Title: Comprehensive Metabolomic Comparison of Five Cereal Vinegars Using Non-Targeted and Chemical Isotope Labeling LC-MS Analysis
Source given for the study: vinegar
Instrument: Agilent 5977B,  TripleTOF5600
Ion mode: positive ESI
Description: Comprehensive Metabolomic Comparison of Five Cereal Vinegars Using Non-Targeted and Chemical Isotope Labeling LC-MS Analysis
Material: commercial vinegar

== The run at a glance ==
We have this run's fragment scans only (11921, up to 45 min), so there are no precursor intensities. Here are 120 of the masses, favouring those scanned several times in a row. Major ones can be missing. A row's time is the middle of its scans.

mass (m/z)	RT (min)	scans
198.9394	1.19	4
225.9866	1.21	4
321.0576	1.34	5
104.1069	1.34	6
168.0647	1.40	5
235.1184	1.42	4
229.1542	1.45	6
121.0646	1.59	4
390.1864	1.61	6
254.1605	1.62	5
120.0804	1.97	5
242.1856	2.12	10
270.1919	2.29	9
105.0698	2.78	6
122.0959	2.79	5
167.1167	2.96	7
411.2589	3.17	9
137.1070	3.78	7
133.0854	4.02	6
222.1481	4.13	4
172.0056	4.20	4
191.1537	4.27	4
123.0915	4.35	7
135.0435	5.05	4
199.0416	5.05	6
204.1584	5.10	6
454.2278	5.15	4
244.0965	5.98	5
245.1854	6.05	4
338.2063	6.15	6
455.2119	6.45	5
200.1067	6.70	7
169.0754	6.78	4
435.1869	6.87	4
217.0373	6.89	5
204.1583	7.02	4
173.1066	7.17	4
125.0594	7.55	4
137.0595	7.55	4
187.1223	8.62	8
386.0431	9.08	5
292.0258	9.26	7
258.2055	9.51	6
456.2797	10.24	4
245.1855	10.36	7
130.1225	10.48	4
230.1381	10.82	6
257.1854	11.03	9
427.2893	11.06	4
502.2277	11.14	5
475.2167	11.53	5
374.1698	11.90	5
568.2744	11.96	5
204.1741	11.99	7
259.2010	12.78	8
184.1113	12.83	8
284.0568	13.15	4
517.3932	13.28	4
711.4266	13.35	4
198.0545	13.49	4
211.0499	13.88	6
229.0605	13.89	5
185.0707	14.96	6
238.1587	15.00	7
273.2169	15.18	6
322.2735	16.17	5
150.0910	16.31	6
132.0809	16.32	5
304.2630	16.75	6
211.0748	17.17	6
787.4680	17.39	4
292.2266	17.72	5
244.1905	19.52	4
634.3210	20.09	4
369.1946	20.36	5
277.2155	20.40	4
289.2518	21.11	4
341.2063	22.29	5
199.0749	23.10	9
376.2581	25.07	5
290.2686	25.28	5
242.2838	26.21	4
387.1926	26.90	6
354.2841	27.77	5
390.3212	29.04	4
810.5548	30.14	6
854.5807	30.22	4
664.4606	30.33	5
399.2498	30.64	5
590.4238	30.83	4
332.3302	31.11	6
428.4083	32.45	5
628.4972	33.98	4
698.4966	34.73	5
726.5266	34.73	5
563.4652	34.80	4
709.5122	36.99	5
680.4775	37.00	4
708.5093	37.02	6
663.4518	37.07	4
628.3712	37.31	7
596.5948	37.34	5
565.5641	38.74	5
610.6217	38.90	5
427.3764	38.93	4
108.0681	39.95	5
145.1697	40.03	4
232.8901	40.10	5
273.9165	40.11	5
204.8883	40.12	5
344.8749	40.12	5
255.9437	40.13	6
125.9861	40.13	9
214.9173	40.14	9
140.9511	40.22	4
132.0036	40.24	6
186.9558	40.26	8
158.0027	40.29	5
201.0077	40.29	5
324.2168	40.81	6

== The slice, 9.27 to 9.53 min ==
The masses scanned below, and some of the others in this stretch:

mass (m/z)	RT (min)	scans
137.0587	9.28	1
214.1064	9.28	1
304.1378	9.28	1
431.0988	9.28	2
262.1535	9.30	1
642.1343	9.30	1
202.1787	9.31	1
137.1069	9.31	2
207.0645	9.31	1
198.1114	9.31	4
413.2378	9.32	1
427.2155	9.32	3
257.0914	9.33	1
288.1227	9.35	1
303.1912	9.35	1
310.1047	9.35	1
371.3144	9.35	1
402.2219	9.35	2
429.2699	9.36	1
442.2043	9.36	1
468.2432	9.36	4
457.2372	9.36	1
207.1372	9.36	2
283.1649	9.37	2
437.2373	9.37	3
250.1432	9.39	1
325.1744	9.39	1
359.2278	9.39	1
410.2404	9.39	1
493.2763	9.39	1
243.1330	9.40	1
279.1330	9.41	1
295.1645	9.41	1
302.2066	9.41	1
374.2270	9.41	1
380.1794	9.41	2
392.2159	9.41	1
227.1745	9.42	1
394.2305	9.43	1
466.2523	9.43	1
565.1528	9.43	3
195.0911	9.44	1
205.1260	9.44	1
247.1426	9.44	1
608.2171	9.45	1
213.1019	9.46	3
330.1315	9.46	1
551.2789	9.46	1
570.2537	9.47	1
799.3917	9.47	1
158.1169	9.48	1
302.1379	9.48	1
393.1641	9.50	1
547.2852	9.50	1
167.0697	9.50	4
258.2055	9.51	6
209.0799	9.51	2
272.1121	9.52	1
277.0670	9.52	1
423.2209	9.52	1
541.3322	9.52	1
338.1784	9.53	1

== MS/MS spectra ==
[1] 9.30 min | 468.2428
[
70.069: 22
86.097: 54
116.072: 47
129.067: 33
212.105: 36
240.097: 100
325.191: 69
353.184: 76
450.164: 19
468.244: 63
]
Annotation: Ion C21H34N5O7+, likely [M+H]+ of C21H33N5O7; structure open. Class: Polypeptides.
Structure candidates for C21H33N5O7 [M+H]+, most likely first:
  CCC(C)C(NC(=O)C(CCC(N)=O)NC(=O)C1CCC(=O)N1)C(=O)N1CCCC1C(=O)O (in silico): 0.19
  something else: 0.81
Fragment ions:
  86.097 C5H12N+
  129.067 C5H9N2O2+
  240.097 C10H14N3O4+
  325.191 C20H25N2O2+
  468.244 C21H34N5O7+ (precursor)

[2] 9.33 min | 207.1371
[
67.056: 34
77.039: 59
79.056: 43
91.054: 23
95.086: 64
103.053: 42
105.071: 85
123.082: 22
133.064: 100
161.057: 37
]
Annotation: Composition C13H19O2+; not identified further.
Fragment ions:
  77.039 C6H5+
  91.054 C7H7+
  95.086 C7H11+
  105.071 C8H9+
  133.064 C9H9O+ (C4H10O lost)

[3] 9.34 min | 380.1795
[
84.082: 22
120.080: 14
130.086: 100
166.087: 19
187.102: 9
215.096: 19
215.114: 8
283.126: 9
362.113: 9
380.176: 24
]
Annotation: Ion C18H26N3O6+, likely [M+H]+ of C18H25N3O6; structure open.
Fragment ions:
  120.080 C8H10N+
  130.086 C6H12NO2+
  166.087 C9H12NO2+
  215.096 C13H13NO2+•

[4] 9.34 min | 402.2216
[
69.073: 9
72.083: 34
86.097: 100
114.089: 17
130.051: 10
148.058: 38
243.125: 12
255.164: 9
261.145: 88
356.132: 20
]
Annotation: Fragments with one fitting formula: 130.051 C5H8NO3+, 86.097 C5H12N+. Possible markers: 86.097 (leucine or isoleucine immonium).

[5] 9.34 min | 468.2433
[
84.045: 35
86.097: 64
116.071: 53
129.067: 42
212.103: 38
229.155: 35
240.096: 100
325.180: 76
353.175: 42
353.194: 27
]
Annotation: Ion C21H34N5O7+, likely [M+H]+ of C21H33N5O7; structure open. Class: Polypeptides.
Structure candidates for C21H33N5O7 [M+H]+, most likely first:
  CCC(C)C(NC(=O)C(CCC(N)=O)NC(=O)C1CCC(=O)N1)C(=O)N1CCCC1C(=O)O (in silico): 0.19
  something else: 0.81
Fragment ions:
  84.045 C4H6NO+
  86.097 C5H12N+
  116.071 C5H10NO2+
  212.103 C9H14N3O3+
  229.155 C11H21N2O3+
  325.180 C19H23N3O2+•
  353.175 C20H23N3O3+•
  353.194 C17H27N3O5+•

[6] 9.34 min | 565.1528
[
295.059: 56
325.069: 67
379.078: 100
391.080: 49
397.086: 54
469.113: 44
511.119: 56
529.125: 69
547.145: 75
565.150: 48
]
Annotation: Isoschaftoside, C26H28O14, [M+H]+, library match (level 2). SMILES O=c1cc(-c2ccc(O)cc2)oc2c(C3OC(CO)C(O)C(O)C3O)c(O)c(C3OCC(O)C(O)C3O)c(O)c12 Could also be Schaftoside (O=c1cc(-c2ccc(O)cc2)oc2c(C3OCC(O)C(O)C3O)c(O)c(C3OC(CO)C(O)C(O)C3O)c(O)c12). Belongs to Phenylpropanoids and polyketides / Flavonoids.
Fragment ions:
  295.059 C17H11O5+
  325.069 C18H13O6+
  469.113 C24H21O10+
  547.145 C26H27O13+ (H2O lost)
  565.150 C26H29O14+ (precursor)

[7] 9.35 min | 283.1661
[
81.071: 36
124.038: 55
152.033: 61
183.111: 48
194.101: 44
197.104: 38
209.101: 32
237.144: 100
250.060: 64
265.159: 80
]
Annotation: Fragments with one fitting formula: 81.071 C6H9+.

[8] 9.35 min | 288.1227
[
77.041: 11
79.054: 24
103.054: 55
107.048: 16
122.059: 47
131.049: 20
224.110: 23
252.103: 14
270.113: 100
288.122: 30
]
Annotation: Ion C16H18NO4+, likely [M+H]+ of C16H17NO4; structure open.
Fragment ions:
  79.054 C6H7+
  103.054 C8H7+
  107.048 C7H7O+
  122.059 C7H8NO+
  131.049 C9H7O+
  252.103 C16H14NO2+ (2 H2O lost)
  270.113 C16H16NO3+ (H2O lost)
  288.122 C16H18NO4+ (precursor)

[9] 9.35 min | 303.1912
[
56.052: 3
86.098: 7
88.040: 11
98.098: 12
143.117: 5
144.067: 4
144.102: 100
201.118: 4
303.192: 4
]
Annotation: Ion C14H27N2O5+, likely [M+H]+ of C14H26N2O5; structure open. Class: Carboxylic acids and derivatives.
Fragment ions:
  88.040 C3H6NO2+
  143.117 C7H15N2O+
  144.102 C7H14NO2+
  303.192 C14H27N2O5+ (precursor)

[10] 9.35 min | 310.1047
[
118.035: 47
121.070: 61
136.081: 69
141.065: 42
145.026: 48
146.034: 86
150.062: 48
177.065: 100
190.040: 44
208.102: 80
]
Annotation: Comes out with scan 8, and the two masses fit one molecule, C16H17NO4, as [M+H]+ there and [M+Na]+ here. The ion is then C16H17NNaO4+.

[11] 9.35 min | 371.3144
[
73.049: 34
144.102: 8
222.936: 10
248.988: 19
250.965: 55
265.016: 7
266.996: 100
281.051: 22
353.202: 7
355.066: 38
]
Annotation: Likely siloxane background ion.

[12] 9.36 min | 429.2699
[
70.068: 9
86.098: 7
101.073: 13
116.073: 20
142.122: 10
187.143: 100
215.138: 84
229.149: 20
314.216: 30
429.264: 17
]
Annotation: Best ion formula, uncertain: C20H37N4O6+.
Fragment ions:
  142.122 C8H16NO+
  187.143 C9H19N2O2+
  215.138 C10H19N2O3+

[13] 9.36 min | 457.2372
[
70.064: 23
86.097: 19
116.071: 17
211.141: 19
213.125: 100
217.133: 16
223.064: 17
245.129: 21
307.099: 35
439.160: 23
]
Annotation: Fragments with one fitting formula: 116.071 C5H10NO2+, 86.097 C5H12N+. Possible markers: 86.097 (leucine or isoleucine immonium).

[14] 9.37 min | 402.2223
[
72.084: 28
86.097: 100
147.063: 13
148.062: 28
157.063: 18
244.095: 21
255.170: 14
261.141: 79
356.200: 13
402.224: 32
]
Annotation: Fragments with one fitting formula: 86.097 C5H12N+. Possible markers: 86.097 (leucine or isoleucine immonium).

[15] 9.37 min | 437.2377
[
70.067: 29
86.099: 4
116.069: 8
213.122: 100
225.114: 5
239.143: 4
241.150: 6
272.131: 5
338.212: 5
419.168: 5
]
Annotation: Ion C21H33N4O6+, likely [M+H]+ of C21H32N4O6; structure open. Class: Polypeptides.
Structure candidates for C21H32N4O6 [M+H]+, most likely first:
  CCC(C)C(NC(=O)C1CCC(=O)N1)C(=O)N1CCCC1C(=O)N1CCCC1C(=O)O (in silico): 0.07
  CC(C)CC(NC(=O)C1CCC(=O)N1)C(=O)N1CCCC1C(=O)N1CCCC1C(=O)O (in silico): 0.04
  something else: 0.89
Fragment ions:
  213.122 C10H17N2O3+
  239.143 C17H19O+
  241.150 C7H21N4O5+

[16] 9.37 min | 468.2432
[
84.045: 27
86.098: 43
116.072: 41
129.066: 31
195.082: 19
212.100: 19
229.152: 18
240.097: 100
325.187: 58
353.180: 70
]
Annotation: Ion C21H34N5O7+, likely [M+H]+ of C21H33N5O7; structure open. Class: Polypeptides.
Structure candidates for C21H33N5O7 [M+H]+, most likely first:
  CCC(C)C(NC(=O)C(CCC(N)=O)NC(=O)C1CCC(=O)N1)C(=O)N1CCCC1C(=O)O (in silico): 0.19
  something else: 0.81
Fragment ions:
  84.045 C4H6NO+
  129.066 C5H9N2O2+
  240.097 C10H14N3O4+
  325.187 C15H25N4O4+
  353.180 C16H25N4O5+

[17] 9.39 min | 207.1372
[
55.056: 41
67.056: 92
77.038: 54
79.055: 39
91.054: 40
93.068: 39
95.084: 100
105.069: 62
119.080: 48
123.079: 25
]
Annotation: Composition C13H19O2+; not identified further. A better scan would help confirm this.

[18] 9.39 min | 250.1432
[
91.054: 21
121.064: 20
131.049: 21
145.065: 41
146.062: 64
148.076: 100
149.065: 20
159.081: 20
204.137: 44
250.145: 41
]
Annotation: Composition C14H20NO3+; not identified further.
Fragment ions:
  91.054 C7H7+
  131.049 C9H7O+
  145.065 C10H9O+
  148.076 C9H10NO+
  159.081 C11H11O+ (C3H9NO2 lost)
  250.145 C14H20NO3+ (precursor)

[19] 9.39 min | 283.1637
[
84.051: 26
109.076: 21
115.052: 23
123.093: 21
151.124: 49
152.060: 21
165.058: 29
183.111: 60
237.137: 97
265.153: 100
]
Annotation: Precursor loses H2O to 265.153. Fragments with one fitting formula: 109.076 C6H9N2+.

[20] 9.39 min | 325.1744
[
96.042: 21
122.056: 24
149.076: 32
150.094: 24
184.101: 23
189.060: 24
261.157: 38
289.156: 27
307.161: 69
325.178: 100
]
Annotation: Precursor loses 2 H2O to 289.156.

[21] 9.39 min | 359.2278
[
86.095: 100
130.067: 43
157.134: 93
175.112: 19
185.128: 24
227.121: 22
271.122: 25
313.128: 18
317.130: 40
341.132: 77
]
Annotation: Best ion formula, uncertain: C16H31N4O5+.

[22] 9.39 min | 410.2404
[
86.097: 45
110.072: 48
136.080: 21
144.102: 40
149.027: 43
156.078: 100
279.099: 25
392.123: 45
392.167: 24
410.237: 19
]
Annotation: Fragments with one fitting formula: 86.097 C5H12N+. Possible markers: 86.097 (leucine or isoleucine immonium).

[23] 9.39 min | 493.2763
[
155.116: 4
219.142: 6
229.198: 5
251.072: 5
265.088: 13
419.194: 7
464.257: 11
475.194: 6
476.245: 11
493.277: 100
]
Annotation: Unknown.

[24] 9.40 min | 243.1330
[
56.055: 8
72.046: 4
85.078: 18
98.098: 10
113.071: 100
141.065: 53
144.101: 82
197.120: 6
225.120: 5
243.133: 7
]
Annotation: Ranked ion formulas (unconfirmed): C11H19N2O4+, score 0.87. If right, neutral C11H18N2O4, [M+H]+. Assuming C11H19N2O4+: fragments: 144.101 C7H14NO2+, 141.065 C6H9N2O2+, 113.071 C5H9N2O+.

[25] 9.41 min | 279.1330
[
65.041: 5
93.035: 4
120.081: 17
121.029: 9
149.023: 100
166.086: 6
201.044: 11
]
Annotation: Formula only (level 4): ion C14H19N2O4+; adduct uncertain.
Fragment ions:
  93.035 C6H5O+
  120.081 C8H10N+
  121.029 C7H5O2+
  149.023 C8H5O3+
  166.086 C9H12NO2+

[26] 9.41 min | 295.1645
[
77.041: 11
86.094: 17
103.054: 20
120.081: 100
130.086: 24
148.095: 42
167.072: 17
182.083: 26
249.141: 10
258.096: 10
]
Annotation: Ion C15H23N2O4+, likely [M+H]+ of C15H22N2O4; structure open.
Structure candidates for C15H22N2O4 [M+H]+, most likely first:
  CC(C)C(NC(=O)C(O)C(N)Cc1ccccc1)C(=O)O: 0.19
  CCCC(NC(=O)C(O)C(N)Cc1ccccc1)C(=O)O: 0.06
  something else: 0.75
Fragment ions:
  103.054 C8H7+
  120.081 C8H10N+
  130.086 C6H12NO2+
  182.083 C12H10N2+•

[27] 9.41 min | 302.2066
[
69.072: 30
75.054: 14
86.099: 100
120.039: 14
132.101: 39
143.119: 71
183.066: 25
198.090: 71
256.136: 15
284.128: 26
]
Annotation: Ion C14H28N3O4+, likely [M+H]+ of C14H27N3O4; structure open.

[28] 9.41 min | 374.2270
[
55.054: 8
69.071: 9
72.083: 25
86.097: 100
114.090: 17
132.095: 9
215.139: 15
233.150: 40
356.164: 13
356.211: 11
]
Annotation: Ion C17H32N3O6+, likely [M+H]+ of C17H31N3O6; structure open.
Fragment ions:
  55.054 C4H7+
  69.071 C5H9+
  86.097 C5H12N+
  114.090 C6H12NO+
  215.139 C10H19N2O3+
  233.150 C10H21N2O4+

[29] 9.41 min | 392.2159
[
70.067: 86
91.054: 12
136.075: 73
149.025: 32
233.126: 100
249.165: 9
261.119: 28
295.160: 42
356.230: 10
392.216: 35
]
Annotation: Fragments with one fitting formula: 91.054 C7H7+.

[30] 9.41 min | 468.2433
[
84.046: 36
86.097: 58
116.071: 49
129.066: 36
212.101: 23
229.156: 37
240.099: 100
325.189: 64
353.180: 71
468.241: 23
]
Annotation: Ion C21H34N5O7+, likely [M+H]+ of C21H33N5O7; structure open. Class: Polypeptides.
Structure candidates for C21H33N5O7 [M+H]+, most likely first:
  CCC(C)C(NC(=O)C(CCC(N)=O)NC(=O)C1CCC(=O)N1)C(=O)N1CCCC1C(=O)O (in silico): 0.19
  something else: 0.81
Fragment ions:
  86.097 C5H12N+
  116.071 C5H10NO2+
  129.066 C5H9N2O2+
  229.156 C11H21N2O3+
  240.099 C10H14N3O4+
  353.180 C16H25N4O5+
  468.241 C21H34N5O7+ (precursor)

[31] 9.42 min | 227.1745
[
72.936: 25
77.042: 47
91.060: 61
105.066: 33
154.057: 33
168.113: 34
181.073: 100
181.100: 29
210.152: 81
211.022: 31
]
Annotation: No annotation.

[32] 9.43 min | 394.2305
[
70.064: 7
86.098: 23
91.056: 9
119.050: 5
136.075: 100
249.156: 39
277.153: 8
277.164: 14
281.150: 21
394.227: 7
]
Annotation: Tentatively Ile-Tyr-Val, CCC(C)C(N)C(=O)NC(Cc1ccc(O)cc1)C(=O)NC(C(=O)O)C(C)C or a related isomer (C20H31N3O5, [M+H]+).
Structure candidates for C20H31N3O5 [M+H]+, most likely first:
  Ile-Tyr-Val, CCC(C)C(N)C(=O)NC(Cc1ccc(O)cc1)C(=O)NC(C(=O)O)C(C)C: 0.28
  Tyr-Ile-Val, CCC(C)C(NC(=O)C(N)Cc1ccc(O)cc1)C(=O)NC(C(=O)O)C(C)C: 0.05
  Leu-Tyr-Val, CC(C)CC(N)C(=O)NC(Cc1ccc(O)cc1)C(=O)NC(C(=O)O)C(C)C: 0.05
  Tyr-Leu-Val, CC(C)CC(NC(=O)C(N)Cc1ccc(O)cc1)C(=O)NC(C(=O)O)C(C)C: 0.04
  something else: 0.58
Fragment ions:
  70.064 C4H8N+
  86.098 C5H12N+
  119.050 C8H7O+
  136.075 C8H10NO+
  277.153 C15H21N2O3+
  281.150 C14H21N2O4+

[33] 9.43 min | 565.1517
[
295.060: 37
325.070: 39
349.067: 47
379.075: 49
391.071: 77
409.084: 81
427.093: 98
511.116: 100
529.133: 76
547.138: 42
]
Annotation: Composition C26H29O14+; not identified further.

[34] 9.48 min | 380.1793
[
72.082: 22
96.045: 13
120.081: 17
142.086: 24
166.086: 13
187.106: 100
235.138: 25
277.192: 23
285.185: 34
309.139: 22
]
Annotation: Ion C18H26N3O6+, likely [M+H]+ of C18H25N3O6; structure open.
Structure candidates for C18H25N3O6 [M+H]+, most likely first:
  Asp-Val-Phe, CC(C)C(NC(=O)C(N)CC(=O)O)C(=O)NC(Cc1ccccc1)C(=O)O: 0.29
  Val-Asp-Phe, CC(C)C(N)C(=O)NC(CC(=O)O)C(=O)NC(Cc1ccccc1)C(=O)O: 0.22
  something else: 0.49
Fragment ions:
  72.082 C4H10N+
  96.045 C5H6NO+
  120.081 C8H10N+
  142.086 C7H12NO2+
  166.086 C9H12NO2+
  277.192 C16H25N2O2+
  285.185 C17H23N3O+•

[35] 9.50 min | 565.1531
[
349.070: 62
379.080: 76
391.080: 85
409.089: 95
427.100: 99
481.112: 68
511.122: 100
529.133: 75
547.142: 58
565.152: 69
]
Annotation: Putatively Isoschaftoside (C26H28O14, [M+H]+): O=c1cc(-c2ccc(O)cc2)oc2c(C3OC(CO)C(O)C(O)C3O)c(O)c(C3OCC(O)C(O)C3O)c(O)c12 The spectrum does not separate it from Schaftoside (O=c1cc(-c2ccc(O)cc2)oc2c(C3OCC(O)C(O)C3O)c(O)c(C3OC(CO)C(O)C(O)C3O)c(O)c12). Class: Phenylpropanoids and polyketides / Flavonoids.
Fragment ions:
  427.100 C22H19O9+
  481.112 C25H21O10+
  511.122 C26H23O11+ (3 H2O lost)
  529.133 C26H25O12+ (2 H2O lost)
  547.142 C26H27O13+ (H2O lost)
  565.152 C26H29O14+ (precursor)

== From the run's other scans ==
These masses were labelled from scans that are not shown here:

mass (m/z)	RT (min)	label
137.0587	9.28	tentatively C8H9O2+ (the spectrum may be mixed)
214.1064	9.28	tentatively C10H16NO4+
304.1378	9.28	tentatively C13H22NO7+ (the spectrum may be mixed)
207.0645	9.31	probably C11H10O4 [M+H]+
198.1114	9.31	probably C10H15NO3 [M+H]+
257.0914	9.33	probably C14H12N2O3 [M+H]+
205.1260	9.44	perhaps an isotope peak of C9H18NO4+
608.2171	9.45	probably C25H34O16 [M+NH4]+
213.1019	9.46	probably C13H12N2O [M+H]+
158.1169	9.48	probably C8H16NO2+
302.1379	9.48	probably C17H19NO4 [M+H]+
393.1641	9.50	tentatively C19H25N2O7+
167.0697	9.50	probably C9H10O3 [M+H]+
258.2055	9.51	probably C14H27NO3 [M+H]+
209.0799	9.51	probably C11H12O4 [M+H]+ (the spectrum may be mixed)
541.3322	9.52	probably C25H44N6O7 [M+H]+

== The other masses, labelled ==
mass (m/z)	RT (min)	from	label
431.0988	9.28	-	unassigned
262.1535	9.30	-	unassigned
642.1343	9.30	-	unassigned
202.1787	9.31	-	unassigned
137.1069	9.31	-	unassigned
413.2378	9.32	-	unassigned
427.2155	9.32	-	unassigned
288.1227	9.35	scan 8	probably C16H17NO4 [M+H]+
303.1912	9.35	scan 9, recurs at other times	probably C14H26N2O5 [M+H]+ (perhaps background, or a peak's tail)
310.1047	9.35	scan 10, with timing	probably [M+Na]+ of the molecule that gives 288.1227 (C16H17NO4)
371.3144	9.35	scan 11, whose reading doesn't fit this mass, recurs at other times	unassigned (perhaps background, or a peak's tail)
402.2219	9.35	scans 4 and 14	unassigned
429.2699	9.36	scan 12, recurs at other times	tentatively C20H37N4O6+ (perhaps background, or a peak's tail)
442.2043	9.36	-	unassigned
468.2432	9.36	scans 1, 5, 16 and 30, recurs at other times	probably C21H33N5O7 [M+H]+ (perhaps background, or a peak's tail)
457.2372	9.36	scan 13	unassigned
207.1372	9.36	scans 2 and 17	C13H19O2+
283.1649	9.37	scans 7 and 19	unassigned
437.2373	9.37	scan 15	probably C21H32N4O6 [M+H]+
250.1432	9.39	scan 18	C14H20NO3+
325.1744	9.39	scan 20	unassigned
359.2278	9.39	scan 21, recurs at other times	tentatively C16H31N4O5+ (perhaps background, or a peak's tail)
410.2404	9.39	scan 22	unassigned
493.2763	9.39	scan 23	unassigned
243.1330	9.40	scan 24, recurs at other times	unassigned (perhaps background, or a peak's tail)
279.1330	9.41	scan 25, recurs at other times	C14H19N2O4+ (perhaps background, or a peak's tail)
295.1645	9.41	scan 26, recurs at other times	probably C15H22N2O4 [M+H]+ (perhaps background, or a peak's tail)
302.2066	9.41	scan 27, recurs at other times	probably C14H27N3O4 [M+H]+ (perhaps background, or a peak's tail)
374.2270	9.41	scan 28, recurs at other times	probably C17H31N3O6 [M+H]+ (perhaps background, or a peak's tail)
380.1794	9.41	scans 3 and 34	probably C18H25N3O6 [M+H]+
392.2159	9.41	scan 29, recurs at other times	unassigned (perhaps background, or a peak's tail)
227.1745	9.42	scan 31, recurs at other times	unassigned (perhaps background, or a peak's tail)
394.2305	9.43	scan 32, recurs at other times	tentatively Ile-Tyr-Val or an isomer, C20H31N3O5 [M+H]+ (perhaps background, or a peak's tail)
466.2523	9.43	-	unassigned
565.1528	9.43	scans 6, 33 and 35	putatively Isoschaftoside or an isomer, C26H28O14 [M+H]+
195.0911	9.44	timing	probably [M+H-H2O]+ of the molecule that gives 213.1019 (C13H12N2O)
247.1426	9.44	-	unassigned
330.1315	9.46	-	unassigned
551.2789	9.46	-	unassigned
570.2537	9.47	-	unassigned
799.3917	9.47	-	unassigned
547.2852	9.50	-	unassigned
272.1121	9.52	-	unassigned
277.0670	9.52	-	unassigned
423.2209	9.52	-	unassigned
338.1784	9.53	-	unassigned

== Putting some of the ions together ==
- At 9.35 min, 2 masses probably come from one molecule, C16H17NO4: 288.1227 [M+H]+ and 310.1047 [M+Na]+.
- At 9.46 min, 2 masses probably come from one molecule, C13H12N2O: 213.1019 [M+H]+ and 195.0911 [M+H-H2O]+.